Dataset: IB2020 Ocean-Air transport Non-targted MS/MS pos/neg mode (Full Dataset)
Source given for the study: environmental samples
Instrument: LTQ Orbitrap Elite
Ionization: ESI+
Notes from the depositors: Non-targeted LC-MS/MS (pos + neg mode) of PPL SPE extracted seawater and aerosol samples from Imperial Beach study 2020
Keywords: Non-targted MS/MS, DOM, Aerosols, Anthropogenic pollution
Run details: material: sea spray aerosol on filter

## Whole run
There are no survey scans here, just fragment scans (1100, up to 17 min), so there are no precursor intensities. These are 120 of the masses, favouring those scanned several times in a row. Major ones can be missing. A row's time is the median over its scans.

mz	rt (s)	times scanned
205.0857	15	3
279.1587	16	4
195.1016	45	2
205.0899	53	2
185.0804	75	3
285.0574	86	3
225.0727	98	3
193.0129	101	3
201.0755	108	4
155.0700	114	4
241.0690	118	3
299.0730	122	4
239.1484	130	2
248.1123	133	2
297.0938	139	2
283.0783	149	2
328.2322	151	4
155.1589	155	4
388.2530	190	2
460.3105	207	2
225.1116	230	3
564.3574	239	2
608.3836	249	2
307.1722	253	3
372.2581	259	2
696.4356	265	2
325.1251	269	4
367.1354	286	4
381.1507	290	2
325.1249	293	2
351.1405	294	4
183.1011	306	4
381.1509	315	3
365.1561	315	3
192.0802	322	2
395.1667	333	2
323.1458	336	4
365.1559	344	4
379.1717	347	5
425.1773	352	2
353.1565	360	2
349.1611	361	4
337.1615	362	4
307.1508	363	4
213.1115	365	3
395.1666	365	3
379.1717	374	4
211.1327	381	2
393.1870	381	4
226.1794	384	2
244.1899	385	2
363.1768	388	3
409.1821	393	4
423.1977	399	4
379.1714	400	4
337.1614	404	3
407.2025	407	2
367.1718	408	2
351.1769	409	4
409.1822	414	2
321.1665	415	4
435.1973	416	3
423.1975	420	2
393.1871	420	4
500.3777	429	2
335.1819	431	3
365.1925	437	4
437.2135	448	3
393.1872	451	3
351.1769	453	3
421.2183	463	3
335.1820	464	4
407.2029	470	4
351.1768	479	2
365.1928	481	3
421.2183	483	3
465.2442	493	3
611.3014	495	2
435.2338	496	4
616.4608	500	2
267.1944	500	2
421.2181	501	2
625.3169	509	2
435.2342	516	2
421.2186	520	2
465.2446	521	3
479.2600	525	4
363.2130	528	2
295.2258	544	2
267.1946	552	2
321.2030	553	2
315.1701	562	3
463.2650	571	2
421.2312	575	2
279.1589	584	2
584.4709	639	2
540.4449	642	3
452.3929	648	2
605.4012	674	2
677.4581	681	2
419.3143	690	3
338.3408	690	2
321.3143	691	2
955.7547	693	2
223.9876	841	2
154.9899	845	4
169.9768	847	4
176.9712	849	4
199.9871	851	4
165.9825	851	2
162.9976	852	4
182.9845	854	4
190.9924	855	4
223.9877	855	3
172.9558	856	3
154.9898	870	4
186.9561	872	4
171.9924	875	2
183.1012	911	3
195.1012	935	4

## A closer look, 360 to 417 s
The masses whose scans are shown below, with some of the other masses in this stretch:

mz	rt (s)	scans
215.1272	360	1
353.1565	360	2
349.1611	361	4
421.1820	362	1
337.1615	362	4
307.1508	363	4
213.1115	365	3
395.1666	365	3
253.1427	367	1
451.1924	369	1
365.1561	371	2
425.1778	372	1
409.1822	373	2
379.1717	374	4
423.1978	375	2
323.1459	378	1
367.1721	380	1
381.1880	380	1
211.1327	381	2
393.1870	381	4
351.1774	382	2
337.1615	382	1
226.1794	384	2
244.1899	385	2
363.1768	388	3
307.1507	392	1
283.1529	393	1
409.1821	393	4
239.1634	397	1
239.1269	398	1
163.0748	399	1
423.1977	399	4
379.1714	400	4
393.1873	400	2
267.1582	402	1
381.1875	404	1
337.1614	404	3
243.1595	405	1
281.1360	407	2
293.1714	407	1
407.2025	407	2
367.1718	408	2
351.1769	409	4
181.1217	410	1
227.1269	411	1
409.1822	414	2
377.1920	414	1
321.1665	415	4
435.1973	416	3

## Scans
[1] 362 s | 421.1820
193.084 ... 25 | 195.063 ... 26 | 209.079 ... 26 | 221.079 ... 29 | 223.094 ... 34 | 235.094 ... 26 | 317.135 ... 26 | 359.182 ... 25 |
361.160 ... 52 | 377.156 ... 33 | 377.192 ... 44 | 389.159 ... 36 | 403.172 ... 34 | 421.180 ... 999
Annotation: Tentative composition C20H30NaO8+.
Peak assignments: 421.180 = C20H30NaO8+ (precursor) | 403.172 = C20H28NaO7+ loss of H2O | 377.192 = C19H30NaO6+ loss of CO2 | 377.156 = C18H26NaO7+ loss of C2H4O | 361.160 = C18H26NaO6+ loss of C2H4O2 | 359.182 = C19H28NaO5+ loss of CH2O3 | 317.135 = C16H22NaO5+ | 235.094 = C11H16NaO4+ | 223.094 = C10H16NaO4+ | 221.079 = C12H13O4+ | 193.084 = C11H13O3+

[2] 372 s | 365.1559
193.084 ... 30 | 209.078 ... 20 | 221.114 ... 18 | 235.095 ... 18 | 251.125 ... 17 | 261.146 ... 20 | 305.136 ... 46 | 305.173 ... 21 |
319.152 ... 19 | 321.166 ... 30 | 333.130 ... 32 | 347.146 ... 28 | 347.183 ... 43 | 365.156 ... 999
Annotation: Likely formula C17H26O7 ([M+Na]+, ion C17H26NaO7+).
Peak assignments: 365.156 = C17H26NaO7+ (precursor) | 347.146 = C17H24NaO6+ loss of H2O | 333.130 = C16H22NaO6+ loss of CH4O | 321.166 = C16H26NaO5+ loss of CO2 | 305.136 = C15H22NaO5+ loss of C2H4O2 | 261.146 = C14H22NaO3+ | 251.125 = C12H20NaO4+ | 235.095 = C13H15O4+ | 221.114 = C11H18NaO3+ | 209.078 = C9H14NaO4+ | 193.084 = C9H14NaO3+

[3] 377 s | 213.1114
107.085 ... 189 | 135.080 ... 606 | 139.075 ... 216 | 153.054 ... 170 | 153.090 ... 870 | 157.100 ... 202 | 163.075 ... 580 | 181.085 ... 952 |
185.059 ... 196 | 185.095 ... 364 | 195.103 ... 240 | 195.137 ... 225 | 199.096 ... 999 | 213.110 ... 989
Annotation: Likely formula C11H16O4 ([M+H]+, ion C11H17O4+).
Peak assignments: 213.110 = C11H17O4+ (precursor) | 199.096 = C10H15O4+ loss of CH2 | 181.085 = C10H13O3+ loss of CH4O | 163.075 = C10H11O2+ | 153.090 = C9H13O2+ loss of C2H4O2 | 153.054 = C8H9O3+ loss of C3H8O | 139.075 = C8H11O2+ loss of C3H6O2 | 135.080 = C9H11O+ loss of C2H6O3 | 107.085 = C8H11+

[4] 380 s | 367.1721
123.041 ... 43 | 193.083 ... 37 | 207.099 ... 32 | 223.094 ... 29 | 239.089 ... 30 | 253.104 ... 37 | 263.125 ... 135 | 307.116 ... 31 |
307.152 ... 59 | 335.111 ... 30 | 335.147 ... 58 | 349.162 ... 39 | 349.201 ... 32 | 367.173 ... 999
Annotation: Likely formula C17H28O7 ([M+Na]+, ion C17H28NaO7+). This scan alone may not settle the call.
Peak assignments: 367.173 = C17H28NaO7+ (precursor) | 349.162 = C17H26NaO6+ loss of H2O | 307.152 = C17H23O5+ | 263.125 = C13H20NaO4+ | 253.104 = C11H18NaO5+ | 239.089 = C10H16NaO5+ | 223.094 = C10H16NaO4+ | 207.099 = C10H16NaO3+ | 193.083 = C9H14NaO3+ | 123.041 = C5H8NaO2+

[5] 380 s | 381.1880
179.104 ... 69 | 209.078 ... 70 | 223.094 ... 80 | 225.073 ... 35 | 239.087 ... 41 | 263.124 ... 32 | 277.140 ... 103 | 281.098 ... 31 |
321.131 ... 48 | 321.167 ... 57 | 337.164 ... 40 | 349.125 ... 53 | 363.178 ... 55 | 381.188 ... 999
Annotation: Tentative composition C20H29O7+. Another ion of the same compound would help confirm this.
Peak assignments: 381.188 = C20H29O7+ (precursor) | 363.178 = C20H27O6+ loss of H2O | 337.164 = C18H25O6+ loss of C2H4O | 321.167 = C18H25O5+ loss of C2H4O2 | 321.131 = C17H21O6+ loss of C3H8O

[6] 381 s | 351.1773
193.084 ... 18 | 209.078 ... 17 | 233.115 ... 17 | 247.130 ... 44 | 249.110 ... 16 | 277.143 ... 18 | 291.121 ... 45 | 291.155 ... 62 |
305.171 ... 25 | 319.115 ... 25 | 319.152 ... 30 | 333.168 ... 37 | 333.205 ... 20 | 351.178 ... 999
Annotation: Tentative composition C17H28NaO6+. This scan alone may not settle the call.
Peak assignments: 351.178 = C17H28NaO6+ (precursor) | 305.171 = C16H26NaO4+ loss of CH2O2 | 291.155 = C15H24NaO4+ loss of C2H4O2 | 277.143 = C16H21O4+ | 249.110 = C12H18NaO4+ | 247.130 = C13H20NaO3+ | 233.115 = C12H18NaO3+ | 209.078 = C9H14NaO4+ | 193.084 = C11H13O3+

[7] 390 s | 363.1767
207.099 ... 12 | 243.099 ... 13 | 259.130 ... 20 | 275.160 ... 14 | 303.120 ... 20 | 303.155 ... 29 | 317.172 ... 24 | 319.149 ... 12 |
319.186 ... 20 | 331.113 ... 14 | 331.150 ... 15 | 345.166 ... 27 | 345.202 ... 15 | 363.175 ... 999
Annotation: Likely formula C18H28O6 ([M+Na]+, ion C18H28NaO6+).
Peak assignments: 363.175 = C18H28NaO6+ (precursor) | 345.166 = C18H26NaO5+ loss of H2O | 331.150 = C17H24NaO5+ loss of CH4O | 319.186 = C17H28NaO4+ loss of CO2 | 317.172 = C17H26NaO4+ loss of CH2O2 | 303.155 = C16H24NaO4+ loss of C2H4O2 | 303.120 = C15H20NaO5+ loss of C3H8O | 275.160 = C15H24NaO3+ loss of C3H4O3 | 259.130 = C14H20NaO3+ | 243.099 = C13H16NaO3+ | 207.099 = C10H16NaO3+

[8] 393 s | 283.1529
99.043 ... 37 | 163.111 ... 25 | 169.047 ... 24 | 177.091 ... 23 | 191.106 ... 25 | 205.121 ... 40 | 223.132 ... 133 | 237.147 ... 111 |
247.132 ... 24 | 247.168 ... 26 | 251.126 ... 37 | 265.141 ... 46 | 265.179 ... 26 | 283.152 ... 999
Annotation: Likely formula C15H22O5 ([M+H]+, ion C15H23O5+).
Peak assignments: 283.152 = C15H23O5+ (precursor) | 251.126 = C14H19O4+ loss of CH4O | 247.132 = C15H19O3+ loss of 2 H2O | 237.147 = C14H21O3+ loss of CH2O2 | 223.132 = C13H19O3+ loss of C2H4O2 | 205.121 = C13H17O2+ loss of C2H6O3 | 191.106 = C12H15O2+ loss of C3H8O3 | 177.091 = C11H13O2+ | 163.111 = C11H15O+ | 99.043 = C5H7O2+
Candidates for C15H22O5 [M+H]+, with the chance of each: artemisinin, CC1CCC2C(C)C(=O)OC3OC4(C)CCC1C32OO4, p=0.44 | COC12OOC(C)(C)C=C1C(=O)C(C)(C)C(=O)C2(C)C, p=0.05 | 3,4-dimethyl-5-carboxyethyl-2-furanhexanoic acid, Cc1c(CCCCCC(=O)O)oc(CCC(=O)O)c1C, p=0.04 | something else, p=0.47

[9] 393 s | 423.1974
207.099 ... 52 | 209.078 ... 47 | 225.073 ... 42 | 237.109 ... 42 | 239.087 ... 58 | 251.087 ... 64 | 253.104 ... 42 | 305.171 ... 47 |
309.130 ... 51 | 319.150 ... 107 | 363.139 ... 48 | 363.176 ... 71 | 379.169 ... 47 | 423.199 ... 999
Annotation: Likely formula C20H32O8 ([M+Na]+, ion C20H32NaO8+).
Peak assignments: 423.199 = C20H32NaO8+ (precursor) | 363.176 = C18H28NaO6+ loss of C2H4O2 | 363.139 = C17H24NaO7+ loss of C3H8O | 319.150 = C16H24NaO5+ | 309.130 = C14H22NaO6+ | 305.171 = C16H26NaO4+ | 253.104 = C11H18NaO5+ | 251.087 = C11H16NaO5+ | 239.087 = C10H16NaO5+ | 237.109 = C11H18NaO4+ | 225.073 = C9H14NaO5+ | 209.078 = C9H14NaO4+ | 207.099 = C10H16NaO3+

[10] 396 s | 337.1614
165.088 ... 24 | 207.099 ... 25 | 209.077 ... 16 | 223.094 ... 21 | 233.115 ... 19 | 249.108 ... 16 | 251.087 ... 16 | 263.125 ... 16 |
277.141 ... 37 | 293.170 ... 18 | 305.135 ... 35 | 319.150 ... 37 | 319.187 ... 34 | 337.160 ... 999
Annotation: Tentative composition C16H26NaO6+. Another ion of the same compound would help confirm this.
Peak assignments: 337.160 = C16H26NaO6+ (precursor) | 319.150 = C16H24NaO5+ loss of H2O | 305.135 = C15H22NaO5+ loss of CH4O | 293.170 = C15H26NaO4+ loss of CO2 | 277.141 = C14H22NaO4+ loss of C2H4O2 | 263.125 = C13H20NaO4+ loss of C3H6O2 | 251.087 = C11H16NaO5+ loss of C5H10O | 249.108 = C12H18NaO4+ loss of C4H8O2 | 233.115 = C14H17O3+ | 223.094 = C10H16NaO4+ | 209.077 = C9H14NaO4+ | 207.099 = C10H16NaO3+ | 165.088 = C8H14NaO2+

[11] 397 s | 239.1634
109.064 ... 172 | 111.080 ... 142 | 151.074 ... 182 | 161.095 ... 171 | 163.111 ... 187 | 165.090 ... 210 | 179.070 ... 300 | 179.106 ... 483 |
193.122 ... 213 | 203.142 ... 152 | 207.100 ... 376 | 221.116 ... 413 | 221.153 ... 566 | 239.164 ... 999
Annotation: Likely formula C14H22O3 ([M+H]+, ion C14H23O3+).
Peak assignments: 239.164 = C14H23O3+ (precursor) | 221.153 = C14H21O2+ loss of H2O | 203.142 = C14H19O+ loss of 2 H2O | 193.122 = C12H17O2+ loss of C2H6O | 179.106 = C11H15O2+ loss of C3H8O | 165.090 = C10H13O2+ loss of C4H10O | 163.111 = C11H15O+ loss of C3H8O2 | 161.095 = C11H13O+ | 151.074 = C9H11O2+ loss of C5H12O | 111.080 = C7H11O+ | 109.064 = C7H9O+

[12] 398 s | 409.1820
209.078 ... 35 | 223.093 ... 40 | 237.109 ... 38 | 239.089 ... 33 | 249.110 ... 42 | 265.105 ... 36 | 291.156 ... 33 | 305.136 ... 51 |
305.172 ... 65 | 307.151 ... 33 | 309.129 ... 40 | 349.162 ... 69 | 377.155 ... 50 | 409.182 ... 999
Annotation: Tentative composition C19H30NaO8+.
Peak assignments: 409.182 = C19H30NaO8+ (precursor) | 377.155 = C18H26NaO7+ loss of CH4O | 309.129 = C14H22NaO6+ | 265.105 = C14H17O5+ | 249.110 = C14H17O4+ | 239.089 = C10H16NaO5+ | 237.109 = C11H18NaO4+ | 223.093 = C10H16NaO4+ | 209.078 = C9H14NaO4+

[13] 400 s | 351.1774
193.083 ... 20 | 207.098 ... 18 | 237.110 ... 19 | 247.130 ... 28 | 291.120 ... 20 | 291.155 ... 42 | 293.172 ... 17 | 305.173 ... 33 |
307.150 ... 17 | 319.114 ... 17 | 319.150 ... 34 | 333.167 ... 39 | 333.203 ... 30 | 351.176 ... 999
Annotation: Tentative composition C17H28NaO6+. This scan alone may not settle the call.
Peak assignments: 351.176 = C17H28NaO6+ (precursor) | 333.167 = C17H26NaO5+ loss of H2O | 319.150 = C16H24NaO5+ loss of CH4O | 307.150 = C15H24NaO5+ loss of C2H4O | 291.155 = C15H24NaO4+ loss of C2H4O2 | 291.120 = C14H20NaO5+ loss of C3H8O | 247.130 = C13H20NaO3+ | 237.110 = C11H18NaO4+ | 207.098 = C10H16NaO3+ | 193.083 = C9H14NaO3+

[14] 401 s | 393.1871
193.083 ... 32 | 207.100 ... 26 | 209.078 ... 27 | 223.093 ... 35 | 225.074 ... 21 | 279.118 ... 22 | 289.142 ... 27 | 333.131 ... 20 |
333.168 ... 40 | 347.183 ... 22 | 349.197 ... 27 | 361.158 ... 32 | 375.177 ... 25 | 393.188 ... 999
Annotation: Tentative composition C19H30NaO7+.
Peak assignments: 393.188 = C19H30NaO7+ (precursor) | 375.177 = C19H28NaO6+ loss of H2O | 349.197 = C18H30NaO5+ loss of CO2 | 333.168 = C19H25O5+ | 333.131 = C16H22NaO6+ loss of C3H8O | 289.142 = C17H21O4+ | 279.118 = C13H20NaO5+ | 223.093 = C10H16NaO4+ | 209.078 = C9H14NaO4+ | 207.100 = C12H15O3+ | 193.083 = C9H14NaO3+

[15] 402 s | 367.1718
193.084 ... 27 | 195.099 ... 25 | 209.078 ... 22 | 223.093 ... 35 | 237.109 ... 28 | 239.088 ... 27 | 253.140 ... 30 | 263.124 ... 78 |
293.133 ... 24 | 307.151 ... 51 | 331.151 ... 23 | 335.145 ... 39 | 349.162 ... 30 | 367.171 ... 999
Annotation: Tentative composition C17H28NaO7+. The call may need more than this one scan.
Peak assignments: 367.171 = C17H28NaO7+ (precursor) | 349.162 = C17H26NaO6+ loss of H2O | 335.145 = C16H24NaO6+ loss of CH4O | 307.151 = C15H24NaO5+ loss of C2H4O2 | 263.124 = C13H20NaO4+ | 253.140 = C12H22NaO4+ | 239.088 = C10H16NaO5+ | 237.109 = C11H18NaO4+ | 223.093 = C10H16NaO4+ | 209.078 = C9H14NaO4+ | 193.084 = C11H13O3+

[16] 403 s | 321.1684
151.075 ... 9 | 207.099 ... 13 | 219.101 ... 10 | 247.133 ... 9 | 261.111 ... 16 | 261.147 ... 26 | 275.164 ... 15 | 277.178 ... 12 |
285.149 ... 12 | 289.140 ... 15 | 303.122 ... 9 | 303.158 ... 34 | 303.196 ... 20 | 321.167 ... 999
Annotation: Likely formula C16H26O5 ([M+Na]+, ion C16H26NaO5+).
Peak assignments: 321.167 = C16H26NaO5+ (precursor) | 289.140 = C15H22NaO4+ loss of CH4O | 261.147 = C16H21O3+ | 247.133 = C15H19O3+ | 219.101 = C13H15O3+ | 207.099 = C10H16NaO3+ | 151.075 = C9H11O2+
Candidates for C16H26O5 [M+Na]+, with the chance of each: Artemether, COC1OC2OC3(C)CCC4C(C)CCC(C1C)C24OO3, p=0.08 | COC1OC2OC3(C)OC24C(CC3O)C(C)CCC4C1C, p=0.06 | something else, p=0.86

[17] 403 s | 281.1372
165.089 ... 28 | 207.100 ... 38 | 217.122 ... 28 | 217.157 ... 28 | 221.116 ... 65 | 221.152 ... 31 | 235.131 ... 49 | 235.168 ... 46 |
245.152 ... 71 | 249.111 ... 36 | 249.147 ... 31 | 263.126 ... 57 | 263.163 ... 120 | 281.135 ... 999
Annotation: Losses from the precursor: H2O to 263.126, CH4O to 249.111, CH2O2 to 235.131, C2H4O2 to 221.116.

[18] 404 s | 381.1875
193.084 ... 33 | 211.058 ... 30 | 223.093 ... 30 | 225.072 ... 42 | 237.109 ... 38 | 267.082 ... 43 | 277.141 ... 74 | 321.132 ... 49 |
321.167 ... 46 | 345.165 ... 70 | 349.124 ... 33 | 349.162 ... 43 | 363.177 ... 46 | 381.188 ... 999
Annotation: Tentative composition C18H30NaO7+.
Peak assignments: 381.188 = C18H30NaO7+ (precursor) | 363.177 = C18H28NaO6+ loss of H2O | 349.162 = C17H26NaO6+ loss of CH4O | 267.082 = C11H16NaO6+ | 237.109 = C11H18NaO4+ | 225.072 = C9H14NaO5+ | 223.093 = C10H16NaO4+ | 211.058 = C8H12NaO5+

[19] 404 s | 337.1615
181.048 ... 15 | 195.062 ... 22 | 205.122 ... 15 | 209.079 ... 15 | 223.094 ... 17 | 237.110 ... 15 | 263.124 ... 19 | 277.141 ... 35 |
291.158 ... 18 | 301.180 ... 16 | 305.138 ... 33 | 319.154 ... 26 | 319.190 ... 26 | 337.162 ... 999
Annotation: Tentative composition C16H26NaO6+. This scan alone may not settle the call.
Peak assignments: 337.162 = C16H26NaO6+ (precursor) | 277.141 = C14H22NaO4+ loss of C2H4O2 | 263.124 = C13H20NaO4+ loss of C3H6O2 | 237.110 = C13H17O4+ | 223.094 = C10H16NaO4+ | 209.079 = C11H13O4+ | 205.122 = C13H17O2+ | 195.062 = C8H12NaO4+

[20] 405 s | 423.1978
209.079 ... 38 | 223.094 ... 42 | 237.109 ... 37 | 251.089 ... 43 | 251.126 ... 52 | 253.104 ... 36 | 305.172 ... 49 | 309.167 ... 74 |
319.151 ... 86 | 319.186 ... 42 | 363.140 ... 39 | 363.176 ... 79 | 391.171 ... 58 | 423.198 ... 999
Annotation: Likely formula C20H32O8 ([M+Na]+, ion C20H32NaO8+).
Peak assignments: 423.198 = C20H32NaO8+ (precursor) | 391.171 = C19H28NaO7+ loss of CH4O | 363.176 = C18H28NaO6+ loss of C2H4O2 | 363.140 = C17H24NaO7+ loss of C3H8O | 319.186 = C17H28NaO4+ | 319.151 = C16H24NaO5+ | 305.172 = C16H26NaO4+ | 253.104 = C11H18NaO5+ | 251.126 = C14H19O4+ | 237.109 = C11H18NaO4+ | 223.094 = C10H16NaO4+ | 209.079 = C9H14NaO4+

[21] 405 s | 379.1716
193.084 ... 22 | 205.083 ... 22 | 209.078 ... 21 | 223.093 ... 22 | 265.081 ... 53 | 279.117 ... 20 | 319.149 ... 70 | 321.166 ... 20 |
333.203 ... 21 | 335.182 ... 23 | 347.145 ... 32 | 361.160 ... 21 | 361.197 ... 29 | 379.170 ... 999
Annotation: Tentative composition C18H28NaO7+.
Peak assignments: 379.170 = C18H28NaO7+ (precursor) | 361.160 = C18H26NaO6+ loss of H2O | 347.145 = C17H24NaO6+ loss of CH4O | 335.182 = C17H28NaO5+ loss of CO2 | 321.166 = C16H26NaO5+ loss of C2H2O2 | 319.149 = C16H24NaO5+ loss of C2H4O2 | 223.093 = C10H16NaO4+ | 209.078 = C9H14NaO4+ | 205.083 = C10H14NaO3+

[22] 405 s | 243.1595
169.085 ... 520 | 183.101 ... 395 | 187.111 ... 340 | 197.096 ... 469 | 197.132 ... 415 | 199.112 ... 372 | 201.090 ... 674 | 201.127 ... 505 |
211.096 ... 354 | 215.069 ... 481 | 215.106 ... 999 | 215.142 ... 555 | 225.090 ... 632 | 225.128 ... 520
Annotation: Tentative composition C13H23O4+. Another ion of the same compound would help confirm this.

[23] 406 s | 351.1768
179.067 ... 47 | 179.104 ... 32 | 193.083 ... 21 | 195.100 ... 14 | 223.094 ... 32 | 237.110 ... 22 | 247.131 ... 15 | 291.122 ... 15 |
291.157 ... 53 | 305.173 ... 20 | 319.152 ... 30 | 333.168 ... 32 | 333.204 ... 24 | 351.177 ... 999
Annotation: Tentative composition C17H28NaO6+. This scan alone may not settle the call.
Peak assignments: 351.177 = C17H28NaO6+ (precursor) | 291.157 = C15H24NaO4+ loss of C2H4O2 | 247.131 = C15H19O3+ | 237.110 = C13H17O4+ | 223.094 = C10H16NaO4+ | 193.083 = C9H14NaO3+ | 179.104 = C9H16NaO2+ | 179.067 = C8H12NaO3+

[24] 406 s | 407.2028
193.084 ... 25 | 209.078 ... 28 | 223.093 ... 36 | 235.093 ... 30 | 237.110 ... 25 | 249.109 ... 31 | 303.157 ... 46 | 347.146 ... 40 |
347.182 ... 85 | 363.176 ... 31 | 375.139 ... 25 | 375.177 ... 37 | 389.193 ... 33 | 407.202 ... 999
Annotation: Tentative composition C20H32NaO7+. This scan alone may not settle the call.
Peak assignments: 407.202 = C20H32NaO7+ (precursor) | 389.193 = C20H30NaO6+ loss of H2O | 375.177 = C19H28NaO6+ loss of CH4O | 363.176 = C18H28NaO6+ loss of C2H4O | 347.182 = C18H28NaO5+ loss of C2H4O2 | 347.146 = C17H24NaO6+ loss of C3H8O | 249.109 = C12H18NaO4+ | 235.093 = C11H16NaO4+ | 223.093 = C10H16NaO4+ | 209.078 = C9H14NaO4+

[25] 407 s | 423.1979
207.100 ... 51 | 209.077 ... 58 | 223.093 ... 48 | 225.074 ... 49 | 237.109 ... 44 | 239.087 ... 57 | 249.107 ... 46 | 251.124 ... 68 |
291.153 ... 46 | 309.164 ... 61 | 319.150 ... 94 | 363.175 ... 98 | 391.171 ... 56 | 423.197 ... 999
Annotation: Likely formula C20H32O8 ([M+Na]+, ion C20H32NaO8+).
Peak assignments: 423.197 = C20H32NaO8+ (precursor) | 391.171 = C19H28NaO7+ loss of CH4O | 363.175 = C18H28NaO6+ loss of C2H4O2 | 319.150 = C16H24NaO5+ | 309.164 = C15H26NaO5+ | 251.124 = C12H20NaO4+ | 239.087 = C10H16NaO5+ | 237.109 = C11H18NaO4+ | 223.093 = C10H16NaO4+ | 209.077 = C9H14NaO4+ | 207.100 = C12H15O3+

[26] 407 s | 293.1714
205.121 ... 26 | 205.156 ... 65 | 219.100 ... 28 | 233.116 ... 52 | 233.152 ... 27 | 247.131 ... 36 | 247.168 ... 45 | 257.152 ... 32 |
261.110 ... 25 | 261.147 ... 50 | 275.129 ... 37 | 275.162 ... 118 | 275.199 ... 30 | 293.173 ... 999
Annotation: Tentative composition C15H26NaO4+. This scan alone may not settle the call.

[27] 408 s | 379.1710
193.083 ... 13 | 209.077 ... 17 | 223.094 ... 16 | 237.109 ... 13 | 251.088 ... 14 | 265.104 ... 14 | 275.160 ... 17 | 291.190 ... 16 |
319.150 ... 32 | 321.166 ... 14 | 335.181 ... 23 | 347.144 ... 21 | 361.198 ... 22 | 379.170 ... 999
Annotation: Tentative composition C18H28NaO7+.
Peak assignments: 379.170 = C18H28NaO7+ (precursor) | 347.144 = C17H24NaO6+ loss of CH4O | 335.181 = C17H28NaO5+ loss of CO2 | 321.166 = C16H26NaO5+ loss of C2H2O2 | 319.150 = C16H24NaO5+ loss of C2H4O2 | 275.160 = C15H24NaO3+ | 265.104 = C12H18NaO5+ | 251.088 = C11H16NaO5+ | 237.109 = C11H18NaO4+ | 223.094 = C10H16NaO4+ | 209.077 = C9H14NaO4+ | 193.083 = C9H14NaO3+

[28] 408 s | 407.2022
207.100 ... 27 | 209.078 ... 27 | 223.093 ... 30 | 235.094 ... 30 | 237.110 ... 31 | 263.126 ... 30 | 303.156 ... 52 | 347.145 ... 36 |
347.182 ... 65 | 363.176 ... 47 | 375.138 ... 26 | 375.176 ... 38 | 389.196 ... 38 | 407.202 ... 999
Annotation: Tentative composition C20H32NaO7+. This scan alone may not settle the call.
Peak assignments: 407.202 = C20H32NaO7+ (precursor) | 375.176 = C19H28NaO6+ loss of CH4O | 363.176 = C18H28NaO6+ loss of C2H4O | 347.182 = C18H28NaO5+ loss of C2H4O2 | 347.145 = C17H24NaO6+ loss of C3H8O | 303.156 = C16H24NaO4+ | 263.126 = C15H19O4+ | 237.110 = C11H18NaO4+ | 235.094 = C11H16NaO4+ | 223.093 = C10H16NaO4+ | 209.078 = C9H14NaO4+ | 207.100 = C12H15O3+

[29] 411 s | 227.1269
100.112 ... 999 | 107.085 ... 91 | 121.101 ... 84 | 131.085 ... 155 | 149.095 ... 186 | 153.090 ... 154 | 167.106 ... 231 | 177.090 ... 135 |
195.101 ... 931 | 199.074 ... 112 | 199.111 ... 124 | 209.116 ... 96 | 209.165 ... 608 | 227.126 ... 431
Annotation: The ion is C12H19O4+. This scan alone may not settle the call.

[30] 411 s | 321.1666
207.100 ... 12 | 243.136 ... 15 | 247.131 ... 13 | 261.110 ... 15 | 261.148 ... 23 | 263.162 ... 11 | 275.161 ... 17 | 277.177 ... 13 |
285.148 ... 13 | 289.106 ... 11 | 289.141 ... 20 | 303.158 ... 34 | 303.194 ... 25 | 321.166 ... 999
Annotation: Likely formula C16H26O5 ([M+Na]+, ion C16H26NaO5+).
Peak assignments: 321.166 = C16H26NaO5+ (precursor) | 277.177 = C15H26NaO3+ loss of CO2 | 275.161 = C15H24NaO3+ loss of CH2O2 | 261.148 = C16H21O3+ | 247.131 = C15H19O3+ | 243.136 = C16H19O2+ | 207.100 = C12H15O3+
Candidates for C16H26O5 [M+Na]+, with the chance of each: Artemether, COC1OC2OC3(C)CCC4C(C)CCC(C1C)C24OO3, p=0.08 | COC1OC2OC3(C)OC24C(CC3O)C(C)CCC4C1C, p=0.06 | something else, p=0.86

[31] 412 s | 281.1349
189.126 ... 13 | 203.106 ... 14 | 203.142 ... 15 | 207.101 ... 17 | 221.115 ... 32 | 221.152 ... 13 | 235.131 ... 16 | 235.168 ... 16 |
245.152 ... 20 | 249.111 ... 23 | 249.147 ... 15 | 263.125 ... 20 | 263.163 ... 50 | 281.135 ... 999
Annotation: Tentative composition C13H22NaO5+. The call may need more than this one scan.
Peak assignments: 281.135 = C13H22NaO5+ (precursor) | 263.125 = C13H20NaO4+ loss of H2O | 221.115 = C13H17O3+ | 207.101 = C12H15O3+ | 203.106 = C13H15O2+ | 189.126 = C13H17O+

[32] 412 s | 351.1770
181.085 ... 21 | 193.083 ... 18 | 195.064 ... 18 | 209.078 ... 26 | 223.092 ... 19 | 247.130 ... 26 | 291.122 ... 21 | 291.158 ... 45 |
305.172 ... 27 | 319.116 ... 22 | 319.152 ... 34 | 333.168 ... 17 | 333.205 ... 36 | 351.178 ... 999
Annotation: Tentative composition C17H28NaO6+. This scan alone may not settle the call.
Peak assignments: 351.178 = C17H28NaO6+ (precursor) | 305.172 = C16H26NaO4+ loss of CH2O2 | 291.158 = C17H23O4+ | 247.130 = C13H20NaO3+ | 223.092 = C10H16NaO4+ | 209.078 = C9H14NaO4+ | 195.064 = C10H11O4+ | 193.083 = C9H14NaO3+ | 181.085 = C10H13O3+

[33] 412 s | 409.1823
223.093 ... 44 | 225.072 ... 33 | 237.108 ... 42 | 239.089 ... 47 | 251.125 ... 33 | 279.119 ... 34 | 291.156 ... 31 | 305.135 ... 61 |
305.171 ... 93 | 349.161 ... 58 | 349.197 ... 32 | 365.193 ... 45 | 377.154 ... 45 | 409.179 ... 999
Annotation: Candidate ion formulas, none certain: C19H30NaO8+ 0.25. Losses from the precursor: CO2 to 365.193, C2H4O2 to 349.161.

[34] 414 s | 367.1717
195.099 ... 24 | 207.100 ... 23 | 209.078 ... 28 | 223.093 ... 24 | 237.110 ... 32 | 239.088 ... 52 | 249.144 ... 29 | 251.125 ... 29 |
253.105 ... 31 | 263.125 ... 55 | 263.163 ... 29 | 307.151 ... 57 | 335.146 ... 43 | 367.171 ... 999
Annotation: Tentative composition C17H28NaO7+. This scan alone may not settle the call.
Peak assignments: 367.171 = C17H28NaO7+ (precursor) | 335.146 = C16H24NaO6+ loss of CH4O | 307.151 = C15H24NaO5+ loss of C2H4O2 | 263.163 = C16H23O3+ | 263.125 = C13H20NaO4+ | 253.105 = C11H18NaO5+ | 251.125 = C12H20NaO4+ | 249.144 = C13H22NaO3+ | 239.088 = C10H16NaO5+ | 237.110 = C11H18NaO4+ | 223.093 = C10H16NaO4+ | 209.078 = C9H14NaO4+ | 207.100 = C12H15O3+

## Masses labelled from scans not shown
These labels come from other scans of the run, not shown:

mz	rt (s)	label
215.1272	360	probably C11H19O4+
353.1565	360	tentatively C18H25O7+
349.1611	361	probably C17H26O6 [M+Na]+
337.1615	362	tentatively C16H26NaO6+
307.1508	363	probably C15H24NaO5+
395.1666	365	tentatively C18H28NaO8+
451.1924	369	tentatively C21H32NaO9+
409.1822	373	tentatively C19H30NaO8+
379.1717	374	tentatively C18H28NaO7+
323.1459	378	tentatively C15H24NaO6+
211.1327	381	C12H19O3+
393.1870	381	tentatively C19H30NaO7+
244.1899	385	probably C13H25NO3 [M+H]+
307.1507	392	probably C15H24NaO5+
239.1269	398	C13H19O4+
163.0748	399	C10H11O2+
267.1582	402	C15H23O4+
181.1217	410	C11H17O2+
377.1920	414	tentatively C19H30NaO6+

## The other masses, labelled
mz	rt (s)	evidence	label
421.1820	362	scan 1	tentatively C20H30NaO8+
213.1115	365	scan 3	probably C11H16O4 [M+H]+
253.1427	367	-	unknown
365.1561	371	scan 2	probably C17H26O7 [M+Na]+
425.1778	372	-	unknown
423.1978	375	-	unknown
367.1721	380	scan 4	probably C17H28O7 [M+Na]+
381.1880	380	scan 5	tentatively C20H29O7+
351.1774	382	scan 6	tentatively C17H28NaO6+
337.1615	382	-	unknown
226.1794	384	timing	probably [M+H-H2O]+ of the molecule that gives 244.1899 (C13H25NO3)
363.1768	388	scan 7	probably C18H28O6 [M+Na]+
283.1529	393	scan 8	probably C15H22O5 [M+H]+
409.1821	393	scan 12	tentatively C19H30NaO8+
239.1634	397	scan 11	probably C14H22O3 [M+H]+
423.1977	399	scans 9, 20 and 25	probably C20H32O8 [M+Na]+
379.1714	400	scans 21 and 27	tentatively C18H28NaO7+
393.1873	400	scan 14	tentatively C19H30NaO7+
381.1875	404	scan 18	tentatively C18H30NaO7+
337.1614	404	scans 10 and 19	tentatively C16H26NaO6+
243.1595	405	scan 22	tentatively C13H23O4+
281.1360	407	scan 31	tentatively C13H22NaO5+
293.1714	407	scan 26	tentatively C15H26NaO4+
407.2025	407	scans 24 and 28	tentatively C20H32NaO7+
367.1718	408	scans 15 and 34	tentatively C17H28NaO7+
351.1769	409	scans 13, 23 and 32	tentatively C17H28NaO6+
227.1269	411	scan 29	probably C12H19O4+
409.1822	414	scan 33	unknown
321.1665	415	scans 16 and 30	probably C16H26O5 [M+Na]+
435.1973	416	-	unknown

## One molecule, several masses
- At 385 s, 2 masses probably come from one molecule, C13H25NO3: 244.1899 [M+H]+ and 226.1794 [M+H-H2O]+.